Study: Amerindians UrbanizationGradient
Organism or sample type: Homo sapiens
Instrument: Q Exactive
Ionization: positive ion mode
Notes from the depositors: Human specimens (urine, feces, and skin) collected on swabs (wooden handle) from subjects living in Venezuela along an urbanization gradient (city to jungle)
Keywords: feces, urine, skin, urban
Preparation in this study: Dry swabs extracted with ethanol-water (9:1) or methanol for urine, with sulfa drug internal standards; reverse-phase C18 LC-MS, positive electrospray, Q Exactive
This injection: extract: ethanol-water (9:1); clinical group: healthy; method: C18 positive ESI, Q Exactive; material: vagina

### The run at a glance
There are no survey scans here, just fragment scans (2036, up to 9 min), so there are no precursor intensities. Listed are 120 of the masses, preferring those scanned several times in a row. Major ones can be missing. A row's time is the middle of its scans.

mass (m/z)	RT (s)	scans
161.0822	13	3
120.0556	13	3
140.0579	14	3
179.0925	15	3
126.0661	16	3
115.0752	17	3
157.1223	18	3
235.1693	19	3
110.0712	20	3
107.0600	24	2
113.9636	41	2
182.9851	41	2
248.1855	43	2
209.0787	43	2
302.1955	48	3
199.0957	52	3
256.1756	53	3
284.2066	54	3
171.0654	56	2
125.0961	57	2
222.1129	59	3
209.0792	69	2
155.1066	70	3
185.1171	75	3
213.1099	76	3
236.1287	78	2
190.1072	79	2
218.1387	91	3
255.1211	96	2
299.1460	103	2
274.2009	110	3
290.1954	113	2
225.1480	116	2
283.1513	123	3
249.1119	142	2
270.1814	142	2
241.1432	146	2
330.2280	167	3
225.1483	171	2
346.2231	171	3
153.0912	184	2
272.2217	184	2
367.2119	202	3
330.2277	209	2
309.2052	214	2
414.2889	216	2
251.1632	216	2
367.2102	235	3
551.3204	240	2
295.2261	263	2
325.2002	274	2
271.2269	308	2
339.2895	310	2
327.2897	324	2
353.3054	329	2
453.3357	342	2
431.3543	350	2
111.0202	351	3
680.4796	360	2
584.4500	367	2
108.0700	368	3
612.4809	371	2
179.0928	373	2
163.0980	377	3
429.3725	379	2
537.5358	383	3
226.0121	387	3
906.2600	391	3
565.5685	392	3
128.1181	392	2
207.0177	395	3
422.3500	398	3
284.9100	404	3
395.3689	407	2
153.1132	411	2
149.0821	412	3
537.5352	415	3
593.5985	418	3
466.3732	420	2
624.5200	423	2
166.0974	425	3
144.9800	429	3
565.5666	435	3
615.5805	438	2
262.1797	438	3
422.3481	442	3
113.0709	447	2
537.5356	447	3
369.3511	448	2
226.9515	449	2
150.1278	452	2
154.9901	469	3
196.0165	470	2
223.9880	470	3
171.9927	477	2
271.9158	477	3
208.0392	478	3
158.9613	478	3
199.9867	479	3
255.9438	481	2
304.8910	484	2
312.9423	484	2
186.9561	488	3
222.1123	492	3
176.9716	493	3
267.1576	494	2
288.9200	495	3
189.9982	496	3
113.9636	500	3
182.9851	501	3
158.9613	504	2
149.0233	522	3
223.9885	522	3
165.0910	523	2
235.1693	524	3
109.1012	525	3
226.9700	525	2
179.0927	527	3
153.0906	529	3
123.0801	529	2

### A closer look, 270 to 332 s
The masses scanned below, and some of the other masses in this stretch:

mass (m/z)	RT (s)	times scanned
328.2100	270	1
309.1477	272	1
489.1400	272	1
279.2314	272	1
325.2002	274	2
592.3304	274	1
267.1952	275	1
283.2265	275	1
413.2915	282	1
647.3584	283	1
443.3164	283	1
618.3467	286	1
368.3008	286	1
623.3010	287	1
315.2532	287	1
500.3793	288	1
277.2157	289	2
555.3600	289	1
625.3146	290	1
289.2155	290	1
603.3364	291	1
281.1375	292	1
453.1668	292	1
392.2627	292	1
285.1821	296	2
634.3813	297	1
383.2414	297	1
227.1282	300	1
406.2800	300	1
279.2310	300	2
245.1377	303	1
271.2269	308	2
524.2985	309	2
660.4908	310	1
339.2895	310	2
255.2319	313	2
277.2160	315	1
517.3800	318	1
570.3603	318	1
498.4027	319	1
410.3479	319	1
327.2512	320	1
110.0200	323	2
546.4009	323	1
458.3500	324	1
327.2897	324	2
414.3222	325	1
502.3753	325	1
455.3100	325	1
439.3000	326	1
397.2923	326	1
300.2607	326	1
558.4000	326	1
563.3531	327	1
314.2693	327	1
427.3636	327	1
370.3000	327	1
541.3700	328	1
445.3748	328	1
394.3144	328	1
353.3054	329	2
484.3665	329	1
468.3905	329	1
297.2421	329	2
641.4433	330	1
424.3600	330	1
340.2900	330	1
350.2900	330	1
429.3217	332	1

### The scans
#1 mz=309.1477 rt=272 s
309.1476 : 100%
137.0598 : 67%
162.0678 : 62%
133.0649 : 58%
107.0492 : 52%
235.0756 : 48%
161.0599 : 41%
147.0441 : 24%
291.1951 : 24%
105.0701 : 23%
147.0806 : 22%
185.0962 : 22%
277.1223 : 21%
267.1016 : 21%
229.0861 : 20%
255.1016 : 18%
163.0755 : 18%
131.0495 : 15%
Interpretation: The ion is C20H21O3+.
Peak formulas, by exact mass:
  105.0701 C8H9+
  107.0492 C7H7O+
  131.0495 C9H7O+
  133.0649 C9H9O+
  137.0598 C8H9O2+
  147.0441 C9H7O2+
  147.0806 C10H11O+
  161.0599 C10H9O2+
  162.0678 C10H10O2+•
  163.0755 C10H11O2+
  185.0962 C13H13O+
  229.0861 C14H13O3+
  235.0756 C16H11O2+
  255.1016 C16H15O3+
  267.1016 C17H15O3+
  277.1223 C19H17O2+
  309.1476 C20H21O3+ (precursor)

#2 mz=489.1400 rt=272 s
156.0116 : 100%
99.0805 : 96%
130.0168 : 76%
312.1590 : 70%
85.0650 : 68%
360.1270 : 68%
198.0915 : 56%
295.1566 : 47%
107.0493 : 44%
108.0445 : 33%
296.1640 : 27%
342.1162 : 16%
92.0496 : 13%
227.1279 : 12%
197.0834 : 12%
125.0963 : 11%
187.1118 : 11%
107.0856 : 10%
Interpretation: Fragments with one fitting formula: 107.0856 C8H11+, 92.0496 C6H6N+.

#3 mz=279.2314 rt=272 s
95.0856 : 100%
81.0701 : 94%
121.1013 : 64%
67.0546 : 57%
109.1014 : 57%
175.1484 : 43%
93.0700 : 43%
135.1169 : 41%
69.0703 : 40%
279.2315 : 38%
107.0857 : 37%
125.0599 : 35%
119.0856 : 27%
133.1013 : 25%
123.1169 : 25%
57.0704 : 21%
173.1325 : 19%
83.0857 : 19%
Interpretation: The ion is C18H31O2+. Likely class: Fatty Acyls.
Peak formulas, by exact mass:
  57.0704 C4H9+
  67.0546 C5H7+
  69.0703 C5H9+
  81.0701 C6H9+
  83.0857 C6H11+
  93.0700 C7H9+
  95.0856 C7H11+
  107.0857 C8H11+
  109.1014 C8H13+
  119.0856 C9H11+
  123.1169 C9H15+
  125.0599 C7H9O2+
  135.1169 C10H15+
  175.1484 C13H19+
  279.2315 C18H31O2+ (precursor)

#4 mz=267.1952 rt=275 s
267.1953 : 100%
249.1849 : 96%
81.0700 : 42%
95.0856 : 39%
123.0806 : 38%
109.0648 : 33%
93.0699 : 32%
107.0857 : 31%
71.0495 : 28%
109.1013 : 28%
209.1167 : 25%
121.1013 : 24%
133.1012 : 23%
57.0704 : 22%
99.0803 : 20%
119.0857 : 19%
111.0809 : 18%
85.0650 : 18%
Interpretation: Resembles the [M+H-H2O]+ spectrum of FA 18:3;O2 (m/z 293.2111); the precursor differs by -C2H2. Ion formula C16H27O3+. The formula is firmer than the structure.
Peak formulas, by exact mass:
  57.0704 C4H9+
  71.0495 C4H7O+
  81.0700 C6H9+
  85.0650 C5H9O+
  93.0699 C7H9+
  95.0856 C7H11+
  99.0803 C6H11O+
  107.0857 C8H11+
  109.0648 C7H9O+
  109.1013 C8H13+
  111.0809 C7H11O+
  119.0857 C9H11+
  249.1849 C16H25O2+
  267.1953 C16H27O3+ (precursor)

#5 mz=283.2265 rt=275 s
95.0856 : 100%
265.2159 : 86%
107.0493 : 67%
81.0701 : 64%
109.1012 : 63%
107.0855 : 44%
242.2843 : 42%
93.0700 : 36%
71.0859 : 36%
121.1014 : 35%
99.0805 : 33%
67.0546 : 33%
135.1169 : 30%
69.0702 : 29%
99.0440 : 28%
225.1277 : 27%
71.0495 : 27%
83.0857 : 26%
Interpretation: The ion is C17H31O3+.
Peak formulas, by exact mass:
  67.0546 C5H7+
  69.0702 C5H9+
  71.0495 C4H7O+
  71.0859 C5H11+
  81.0701 C6H9+
  83.0857 C6H11+
  93.0700 C7H9+
  95.0856 C7H11+
  99.0440 C5H7O2+
  99.0805 C6H11O+
  107.0493 C7H7O+
  107.0855 C8H11+
  109.1012 C8H13+
  135.1169 C10H15+
  265.2159 C17H29O2+

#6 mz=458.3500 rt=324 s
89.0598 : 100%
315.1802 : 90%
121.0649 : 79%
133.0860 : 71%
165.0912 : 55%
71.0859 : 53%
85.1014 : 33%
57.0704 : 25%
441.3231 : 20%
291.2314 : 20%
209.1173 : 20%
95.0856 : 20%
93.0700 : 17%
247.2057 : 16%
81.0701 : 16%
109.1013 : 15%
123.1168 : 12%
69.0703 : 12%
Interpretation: Ion C25H48NO6+, likely [M+NH4]+ of C25H44O6; structure open. Likely class: Benzene and substituted derivatives.
Peak formulas, by exact mass:
  57.0704 C4H9+
  69.0703 C5H9+
  71.0859 C5H11+
  81.0701 C6H9+
  85.1014 C6H13+
  93.0700 C7H9+
  95.0856 C7H11+
  109.1013 C8H13+
  121.0649 C8H9O+
  123.1168 C9H15+
  165.0912 C10H13O2+
  209.1173 C12H17O3+
  247.2057 C17H27O+
  315.1802 C16H27O6+
  441.3231 C25H45O6+
Ranked candidates for C25H44O6 [M+NH4]+:
  CCCCCCC(C)(C)c1ccc(OCCOCCOCCOCCOCCO)cc1, p=28%
  CCCCCCCCCc1ccc(OCCOCCOCCOCCOCCO)cc1, p=14%
  something else, p=58%

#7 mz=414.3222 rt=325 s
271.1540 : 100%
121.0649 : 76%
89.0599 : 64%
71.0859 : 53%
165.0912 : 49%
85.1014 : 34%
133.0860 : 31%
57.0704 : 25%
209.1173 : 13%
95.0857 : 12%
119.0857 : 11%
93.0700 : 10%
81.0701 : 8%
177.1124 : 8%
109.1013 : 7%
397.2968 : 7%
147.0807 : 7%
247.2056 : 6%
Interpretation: [M+NH4]+ of C23H40O5; a weak lead is nonoxynol 4, CCCCCCCCCc1ccc(OCCOCCOCCOCCO)cc1 or something close to it.
Peak formulas, by exact mass:
  57.0704 C4H9+
  71.0859 C5H11+
  81.0701 C6H9+
  85.1014 C6H13+
  93.0700 C7H9+
  95.0857 C7H11+
  109.1013 C8H13+
  119.0857 C9H11+
  121.0649 C8H9O+
  147.0807 C10H11O+
  165.0912 C10H13O2+
  209.1173 C12H17O3+
  271.1540 C14H23O5+
  397.2968 C23H41O5+

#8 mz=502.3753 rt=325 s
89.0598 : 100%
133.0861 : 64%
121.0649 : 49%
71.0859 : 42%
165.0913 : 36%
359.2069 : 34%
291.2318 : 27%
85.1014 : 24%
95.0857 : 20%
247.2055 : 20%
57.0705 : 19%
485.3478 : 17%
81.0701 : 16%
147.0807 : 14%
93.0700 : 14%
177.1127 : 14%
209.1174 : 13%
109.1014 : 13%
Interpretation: [M+NH4]+ of C27H48O7; a weak lead is CCCCCCCCCc1ccc(OCCOCCOCCOCCOCCOCCO)cc1 or something close to it.
Peak formulas, by exact mass:
  57.0705 C4H9+
  71.0859 C5H11+
  81.0701 C6H9+
  85.1014 C6H13+
  93.0700 C7H9+
  95.0857 C7H11+
  109.1014 C8H13+
  121.0649 C8H9O+
  147.0807 C10H11O+
  165.0913 C10H13O2+
  209.1174 C12H17O3+
  247.2055 C17H27O+
  359.2069 C18H31O7+
  485.3478 C27H49O7+
Ranked candidates for C27H48O7 [M+NH4]+:
  CCCCCCCCCc1ccc(OCCOCCOCCOCCOCCOCCO)cc1, p=19%
  CCCCCCC(C)(C)c1ccc(OCCOCCOCCOCCOCCOCCO)cc1, p=6%
  CCCCCCCCCc1ccccc1OCCOCCOCCOCCOCCOCCO, p=3%
  something else, p=72%

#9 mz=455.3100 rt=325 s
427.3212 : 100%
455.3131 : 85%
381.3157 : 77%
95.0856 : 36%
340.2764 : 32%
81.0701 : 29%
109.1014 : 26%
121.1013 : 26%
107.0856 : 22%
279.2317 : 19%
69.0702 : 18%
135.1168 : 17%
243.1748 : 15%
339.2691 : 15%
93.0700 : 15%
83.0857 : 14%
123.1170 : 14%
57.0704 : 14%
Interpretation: Fragments with one fitting formula: 135.1168 C10H15+, 123.1170 C9H15+, 109.1014 C8H13+, 107.0856 C8H11+, 95.0856 C7H11+, 93.0700 C7H9+, 83.0857 C6H11+, 81.0701 C6H9+, 69.0702 C5H9+, 57.0704 C4H9+.

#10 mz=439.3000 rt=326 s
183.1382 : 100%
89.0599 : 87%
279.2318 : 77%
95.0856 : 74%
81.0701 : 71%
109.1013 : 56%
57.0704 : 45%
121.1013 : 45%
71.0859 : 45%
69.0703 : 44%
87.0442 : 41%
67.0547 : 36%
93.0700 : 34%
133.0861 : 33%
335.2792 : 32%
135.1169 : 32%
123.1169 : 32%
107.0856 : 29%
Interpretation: Fragments with one fitting formula: 135.1169 C10H15+, 123.1169 C9H15+, 109.1013 C8H13+, 107.0856 C8H11+, 95.0856 C7H11+, 93.0700 C7H9+, 89.0599 C4H9O2+, 87.0442 C4H7O2+, 81.0701 C6H9+, 71.0859 C5H11+, 69.0703 C5H9+, 67.0547 C5H7+, 57.0704 C4H9+. Often a marker: 89.0599 (polyethylene glycol unit); isomers are possible. Formula candidates: C20H43N2O8+, score 0.10.

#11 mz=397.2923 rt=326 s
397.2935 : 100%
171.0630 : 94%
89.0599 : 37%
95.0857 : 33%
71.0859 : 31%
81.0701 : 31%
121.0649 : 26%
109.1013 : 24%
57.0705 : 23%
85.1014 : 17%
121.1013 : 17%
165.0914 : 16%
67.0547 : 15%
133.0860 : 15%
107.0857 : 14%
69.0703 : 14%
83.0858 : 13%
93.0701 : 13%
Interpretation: Ion C23H41O5+, likely [M+H]+ of C23H40O5; structure open. A better scan would help confirm this.
Peak formulas, by exact mass:
  57.0705 C4H9+
  67.0547 C5H7+
  69.0703 C5H9+
  71.0859 C5H11+
  81.0701 C6H9+
  83.0858 C6H11+
  85.1014 C6H13+
  93.0701 C7H9+
  95.0857 C7H11+
  107.0857 C8H11+
  109.1013 C8H13+
  121.0649 C8H9O+
  165.0914 C10H13O2+
  397.2935 C23H41O5+ (precursor)
Ranked candidates for C23H40O5 [M+H]+:
  CCCCCCC(C)(C)c1ccc(OCCOCCOCCOCCO)cc1, p=14%
  nonoxynol 4, CCCCCCCCCc1ccc(OCCOCCOCCOCCO)cc1, p=12%
  something else, p=74%

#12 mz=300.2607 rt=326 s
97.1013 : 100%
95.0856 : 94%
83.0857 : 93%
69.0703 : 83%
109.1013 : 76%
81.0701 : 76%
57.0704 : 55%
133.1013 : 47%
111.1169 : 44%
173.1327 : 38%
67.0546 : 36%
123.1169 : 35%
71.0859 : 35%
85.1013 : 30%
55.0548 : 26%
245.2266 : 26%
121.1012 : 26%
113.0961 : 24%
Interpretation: Ion formula probably C18H35O3+. The selected precursor is its M+1 isotope peak.

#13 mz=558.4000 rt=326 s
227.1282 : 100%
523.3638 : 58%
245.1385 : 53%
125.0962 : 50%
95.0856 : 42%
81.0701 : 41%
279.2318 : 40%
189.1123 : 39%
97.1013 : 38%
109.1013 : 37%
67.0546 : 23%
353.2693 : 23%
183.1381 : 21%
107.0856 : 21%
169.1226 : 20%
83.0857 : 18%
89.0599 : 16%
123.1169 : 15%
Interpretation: Ion formula probably C30H56NO8+.
Peak formulas, by exact mass:
  67.0546 C5H7+
  81.0701 C6H9+
  83.0857 C6H11+
  95.0856 C7H11+
  97.1013 C7H13+
  107.0856 C8H11+
  109.1013 C8H13+
  123.1169 C9H15+
  169.1226 C10H17O2+
  183.1381 C11H19O2+
  189.1123 C9H17O4+
  227.1282 C12H19O4+
  245.1385 C12H21O5+
  279.2318 C18H31O2+
  353.2693 C21H37O4+
  523.3638 C30H51O7+

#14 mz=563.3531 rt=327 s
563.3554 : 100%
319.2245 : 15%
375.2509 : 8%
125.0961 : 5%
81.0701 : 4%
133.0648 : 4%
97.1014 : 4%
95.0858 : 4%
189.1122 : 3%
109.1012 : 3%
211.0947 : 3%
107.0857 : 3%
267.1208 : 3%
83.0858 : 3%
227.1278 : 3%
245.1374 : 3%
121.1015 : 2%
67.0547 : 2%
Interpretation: Ion formula probably C30H52NaO8+.
Peak formulas, by exact mass:
  67.0547 C5H7+
  81.0701 C6H9+
  83.0858 C6H11+
  95.0858 C7H11+
  97.1014 C7H13+
  107.0857 C8H11+
  109.1012 C8H13+
  133.0648 C9H9O+
  189.1122 C9H17O4+
  211.0947 C9H16NaO4+
  227.1278 C12H19O4+
  267.1208 C12H20NaO5+
  319.2245 C18H32NaO3+
  375.2509 C21H36NaO4+
  563.3554 C30H52NaO8+ (precursor)

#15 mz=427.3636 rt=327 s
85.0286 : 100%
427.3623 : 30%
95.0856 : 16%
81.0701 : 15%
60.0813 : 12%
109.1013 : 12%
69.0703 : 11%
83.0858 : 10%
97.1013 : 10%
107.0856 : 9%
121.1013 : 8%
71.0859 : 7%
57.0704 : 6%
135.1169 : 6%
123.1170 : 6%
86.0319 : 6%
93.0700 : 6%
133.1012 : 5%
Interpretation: Formula candidates: C23H47N4O3+, score 0.86. The first would be C23H46N4O3 as [M+H]+. Under C23H47N4O3+: assigned ions: 135.1169 C10H15+, 123.1170 C9H15+, 109.1013 C8H13+, 107.0856 C8H11+, 97.1013 C7H13+, 95.0856 C7H11+, 93.0700 C7H9+, 85.0286 C4H5O2+, 83.0858 C6H11+, 81.0701 C6H9+, 71.0859 C5H11+, 69.0703 C5H9+, 60.0813 C3H10N+, 57.0704 C4H9+.

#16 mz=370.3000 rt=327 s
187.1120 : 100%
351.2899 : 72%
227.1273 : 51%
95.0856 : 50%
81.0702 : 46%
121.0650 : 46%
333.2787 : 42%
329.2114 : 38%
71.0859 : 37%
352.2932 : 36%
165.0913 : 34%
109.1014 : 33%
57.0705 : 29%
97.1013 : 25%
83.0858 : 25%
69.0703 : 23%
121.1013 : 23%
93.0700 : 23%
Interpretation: Fragments with one fitting formula: 109.1014 C8H13+, 97.1013 C7H13+, 95.0856 C7H11+, 93.0700 C7H9+, 83.0858 C6H11+, 81.0702 C6H9+, 71.0859 C5H11+, 69.0703 C5H9+, 57.0705 C4H9+.

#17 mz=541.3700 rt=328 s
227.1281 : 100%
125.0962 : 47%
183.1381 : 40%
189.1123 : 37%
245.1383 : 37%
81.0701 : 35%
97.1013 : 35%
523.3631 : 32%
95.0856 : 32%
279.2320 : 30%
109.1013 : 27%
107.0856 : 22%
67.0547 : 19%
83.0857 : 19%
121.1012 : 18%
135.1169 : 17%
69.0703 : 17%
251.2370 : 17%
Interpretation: Ion formula probably C30H53O8+.
Peak formulas, by exact mass:
  67.0547 C5H7+
  69.0703 C5H9+
  81.0701 C6H9+
  83.0857 C6H11+
  95.0856 C7H11+
  97.1013 C7H13+
  107.0856 C8H11+
  109.1013 C8H13+
  135.1169 C10H15+
  183.1381 C11H19O2+
  189.1123 C9H17O4+
  227.1281 C12H19O4+
  245.1383 C12H21O5+
  251.2370 C17H31O+
  279.2320 C18H31O2+
  523.3631 C30H51O7+

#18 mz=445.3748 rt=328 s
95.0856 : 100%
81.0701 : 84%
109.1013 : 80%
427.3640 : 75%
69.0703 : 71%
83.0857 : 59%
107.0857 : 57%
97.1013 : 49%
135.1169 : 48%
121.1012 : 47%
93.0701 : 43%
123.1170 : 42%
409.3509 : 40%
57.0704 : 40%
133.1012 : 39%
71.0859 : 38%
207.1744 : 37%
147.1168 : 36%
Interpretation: Losses from the precursor: H2O to 427.3640. Fragments with one fitting formula: 147.1168 C11H15+, 135.1169 C10H15+, 123.1170 C9H15+, 109.1013 C8H13+, 107.0857 C8H11+, 97.1013 C7H13+, 95.0856 C7H11+, 93.0701 C7H9+, 83.0857 C6H11+, 81.0701 C6H9+, 71.0859 C5H11+, 69.0703 C5H9+, 57.0704 C4H9+. Formula candidates: C23H49N4O4+, score 0.48.

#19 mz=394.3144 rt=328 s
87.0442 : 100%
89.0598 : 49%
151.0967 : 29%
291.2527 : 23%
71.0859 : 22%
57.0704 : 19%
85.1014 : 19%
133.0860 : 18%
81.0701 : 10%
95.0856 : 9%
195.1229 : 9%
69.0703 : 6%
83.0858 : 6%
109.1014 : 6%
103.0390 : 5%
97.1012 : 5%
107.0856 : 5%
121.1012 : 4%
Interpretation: Ion formula probably C20H44NO6+.
Peak formulas, by exact mass:
  57.0704 C4H9+
  69.0703 C5H9+
  71.0859 C5H11+
  81.0701 C6H9+
  83.0858 C6H11+
  85.1014 C6H13+
  87.0442 C4H7O2+
  89.0598 C4H9O2+
  95.0856 C7H11+
  97.1012 C7H13+
  103.0390 C4H7O3+
  107.0856 C8H11+
  109.1014 C8H13+
  151.0967 C6H15O4+
  195.1229 C8H19O5+
  291.2527 C16H35O4+
Ranked candidates for C20H40O6 [M+NH4]+:
  methyl 3-[2-[2-(2-decoxyethoxy)ethoxy]ethoxy]propanoate, CCCCCCCCCCOCCOCCOCCOCCC(=O)OC, p=27%
  4-[2-[2-(2-decoxyethoxy)ethoxy]ethoxy]butanoic acid, CCCCCCCCCCOCCOCCOCCOCCCC(=O)O, p=3%
  something else, p=70%

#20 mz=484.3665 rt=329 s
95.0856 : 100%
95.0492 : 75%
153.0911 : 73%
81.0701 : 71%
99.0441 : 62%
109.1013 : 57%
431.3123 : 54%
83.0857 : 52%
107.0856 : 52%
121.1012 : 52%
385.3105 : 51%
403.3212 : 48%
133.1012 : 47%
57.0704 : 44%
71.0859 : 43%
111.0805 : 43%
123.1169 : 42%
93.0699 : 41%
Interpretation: Fragments with one fitting formula: 123.1169 C9H15+, 109.1013 C8H13+, 107.0856 C8H11+, 95.0856 C7H11+, 93.0699 C7H9+, 83.0857 C6H11+, 81.0701 C6H9+, 71.0859 C5H11+, 57.0704 C4H9+.

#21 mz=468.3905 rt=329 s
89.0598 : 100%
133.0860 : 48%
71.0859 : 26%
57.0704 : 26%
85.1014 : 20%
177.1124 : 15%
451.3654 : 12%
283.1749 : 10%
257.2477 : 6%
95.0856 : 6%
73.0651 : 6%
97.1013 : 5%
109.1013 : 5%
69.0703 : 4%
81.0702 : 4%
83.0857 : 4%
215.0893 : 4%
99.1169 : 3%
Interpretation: [M+NH4]+ of C24H50O7; a weak lead is Hexaethylene glycol monododecyl ether, CCCCCCCCCCCCOCCOCCOCCOCCOCCOCCO or something close to it.
Peak formulas, by exact mass:
  57.0704 C4H9+
  69.0703 C5H9+
  71.0859 C5H11+
  73.0651 C4H9O+
  85.1014 C6H13+
  95.0856 C7H11+
  97.1013 C7H13+
  109.1013 C8H13+
  257.2477 C16H33O2+
  283.1749 C12H27O7+
  451.3654 C24H51O7+

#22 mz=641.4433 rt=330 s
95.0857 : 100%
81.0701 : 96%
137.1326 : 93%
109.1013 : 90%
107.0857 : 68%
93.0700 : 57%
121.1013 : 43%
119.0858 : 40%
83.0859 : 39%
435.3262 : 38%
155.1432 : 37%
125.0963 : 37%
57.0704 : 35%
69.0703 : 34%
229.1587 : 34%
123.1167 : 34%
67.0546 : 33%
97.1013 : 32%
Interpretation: Ion formula probably C39H61O7+. This ion alone may not settle the call.
Peak formulas, by exact mass:
  57.0704 C4H9+
  67.0546 C5H7+
  69.0703 C5H9+
  81.0701 C6H9+
  83.0859 C6H11+
  93.0700 C7H9+
  95.0857 C7H11+
  97.1013 C7H13+
  107.0857 C8H11+
  109.1013 C8H13+
  119.0858 C9H11+
  123.1167 C9H15+
  137.1326 C10H17+
  155.1432 C10H19O+
  229.1587 C16H21O+
  435.3262 C30H43O2+

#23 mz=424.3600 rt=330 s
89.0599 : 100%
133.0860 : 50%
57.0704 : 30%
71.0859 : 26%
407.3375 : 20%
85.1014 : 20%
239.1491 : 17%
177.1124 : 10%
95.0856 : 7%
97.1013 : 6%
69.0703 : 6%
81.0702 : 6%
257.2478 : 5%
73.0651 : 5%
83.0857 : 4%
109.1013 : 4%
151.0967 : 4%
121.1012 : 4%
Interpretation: [M+NH4]+ of C22H46O6; a weak lead is Laureth-5, CCCCCCCCCCCCOCCOCCOCCOCCOCCO or something close to it. Likely class: Organooxygen compounds.
Peak formulas, by exact mass:
  57.0704 C4H9+
  69.0703 C5H9+
  71.0859 C5H11+
  73.0651 C4H9O+
  81.0702 C6H9+
  83.0857 C6H11+
  85.1014 C6H13+
  95.0856 C7H11+
  97.1013 C7H13+
  109.1013 C8H13+
  239.1491 C10H23O6+
  407.3375 C22H47O6+

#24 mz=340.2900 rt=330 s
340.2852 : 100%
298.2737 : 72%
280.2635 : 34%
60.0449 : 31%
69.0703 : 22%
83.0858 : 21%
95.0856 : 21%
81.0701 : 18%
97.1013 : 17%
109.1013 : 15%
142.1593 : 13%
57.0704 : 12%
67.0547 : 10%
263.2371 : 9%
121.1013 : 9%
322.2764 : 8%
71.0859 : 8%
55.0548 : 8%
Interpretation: Fragments with one fitting formula: 109.1013 C8H13+, 97.1013 C7H13+, 95.0856 C7H11+, 83.0858 C6H11+, 81.0701 C6H9+, 71.0859 C5H11+, 69.0703 C5H9+, 67.0547 C5H7+, 60.0449 C2H6NO+, 57.0704 C4H9+, 55.0548 C4H7+.

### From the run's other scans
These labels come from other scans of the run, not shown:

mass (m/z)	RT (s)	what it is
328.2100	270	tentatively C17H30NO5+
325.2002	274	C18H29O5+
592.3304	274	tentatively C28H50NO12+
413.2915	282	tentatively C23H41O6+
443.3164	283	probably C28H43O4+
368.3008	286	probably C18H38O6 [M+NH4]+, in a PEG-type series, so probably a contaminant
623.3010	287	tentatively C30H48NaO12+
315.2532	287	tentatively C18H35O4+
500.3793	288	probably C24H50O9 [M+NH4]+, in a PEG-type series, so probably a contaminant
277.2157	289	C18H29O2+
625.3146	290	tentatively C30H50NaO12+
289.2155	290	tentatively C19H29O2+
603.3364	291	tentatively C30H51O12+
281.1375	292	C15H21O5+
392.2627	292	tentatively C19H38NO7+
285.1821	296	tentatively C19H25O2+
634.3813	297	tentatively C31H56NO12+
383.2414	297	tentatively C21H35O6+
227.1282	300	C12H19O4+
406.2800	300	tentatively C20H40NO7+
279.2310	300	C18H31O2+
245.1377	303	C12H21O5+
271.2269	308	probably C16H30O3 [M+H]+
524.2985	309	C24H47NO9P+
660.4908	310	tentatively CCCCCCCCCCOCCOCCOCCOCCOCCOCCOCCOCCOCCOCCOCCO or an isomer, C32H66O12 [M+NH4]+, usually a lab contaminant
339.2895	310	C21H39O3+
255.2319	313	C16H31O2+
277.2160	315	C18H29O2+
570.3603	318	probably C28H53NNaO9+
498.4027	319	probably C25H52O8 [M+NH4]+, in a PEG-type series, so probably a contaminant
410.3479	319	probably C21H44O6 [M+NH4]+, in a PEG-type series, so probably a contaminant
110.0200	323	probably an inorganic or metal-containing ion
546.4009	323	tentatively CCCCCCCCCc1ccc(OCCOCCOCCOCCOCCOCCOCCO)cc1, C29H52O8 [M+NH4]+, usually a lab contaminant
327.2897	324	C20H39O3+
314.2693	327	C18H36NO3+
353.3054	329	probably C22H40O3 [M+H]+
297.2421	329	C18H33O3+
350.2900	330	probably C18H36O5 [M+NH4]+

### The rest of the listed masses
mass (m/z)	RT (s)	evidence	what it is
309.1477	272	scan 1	C20H21O3+
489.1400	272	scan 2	no label
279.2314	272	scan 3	C18H31O2+
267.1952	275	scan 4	C16H27O3+
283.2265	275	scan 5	C17H31O3+
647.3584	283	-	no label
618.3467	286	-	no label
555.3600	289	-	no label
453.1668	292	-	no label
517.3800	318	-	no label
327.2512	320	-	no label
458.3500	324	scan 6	probably C25H44O6 [M+NH4]+
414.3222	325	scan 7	tentatively nonoxynol 4 or an isomer, C23H40O5 [M+NH4]+, usually a lab contaminant
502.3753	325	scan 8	tentatively CCCCCCCCCc1ccc(OCCOCCOCCOCCOCCOCCO)cc1 or an isomer, C27H48O7 [M+NH4]+, usually a lab contaminant
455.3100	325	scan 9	no label
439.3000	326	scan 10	no label
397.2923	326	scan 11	probably C23H40O5 [M+H]+
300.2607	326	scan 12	perhaps an isotope peak of C18H35O3+
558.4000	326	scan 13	tentatively C30H56NO8+
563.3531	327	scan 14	tentatively C30H52NaO8+
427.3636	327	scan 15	no label
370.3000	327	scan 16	no label
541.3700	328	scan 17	tentatively C30H53O8+
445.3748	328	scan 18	no label
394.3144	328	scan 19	tentatively C20H44NO6+
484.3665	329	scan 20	no label
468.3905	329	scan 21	tentatively Hexaethylene glycol monododecyl ether or an isomer, C24H50O7 [M+NH4]+, usually a lab contaminant
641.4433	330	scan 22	tentatively C39H61O7+
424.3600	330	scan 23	tentatively Laureth-5 or an isomer, C22H46O6 [M+NH4]+, usually a lab contaminant
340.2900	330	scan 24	no label
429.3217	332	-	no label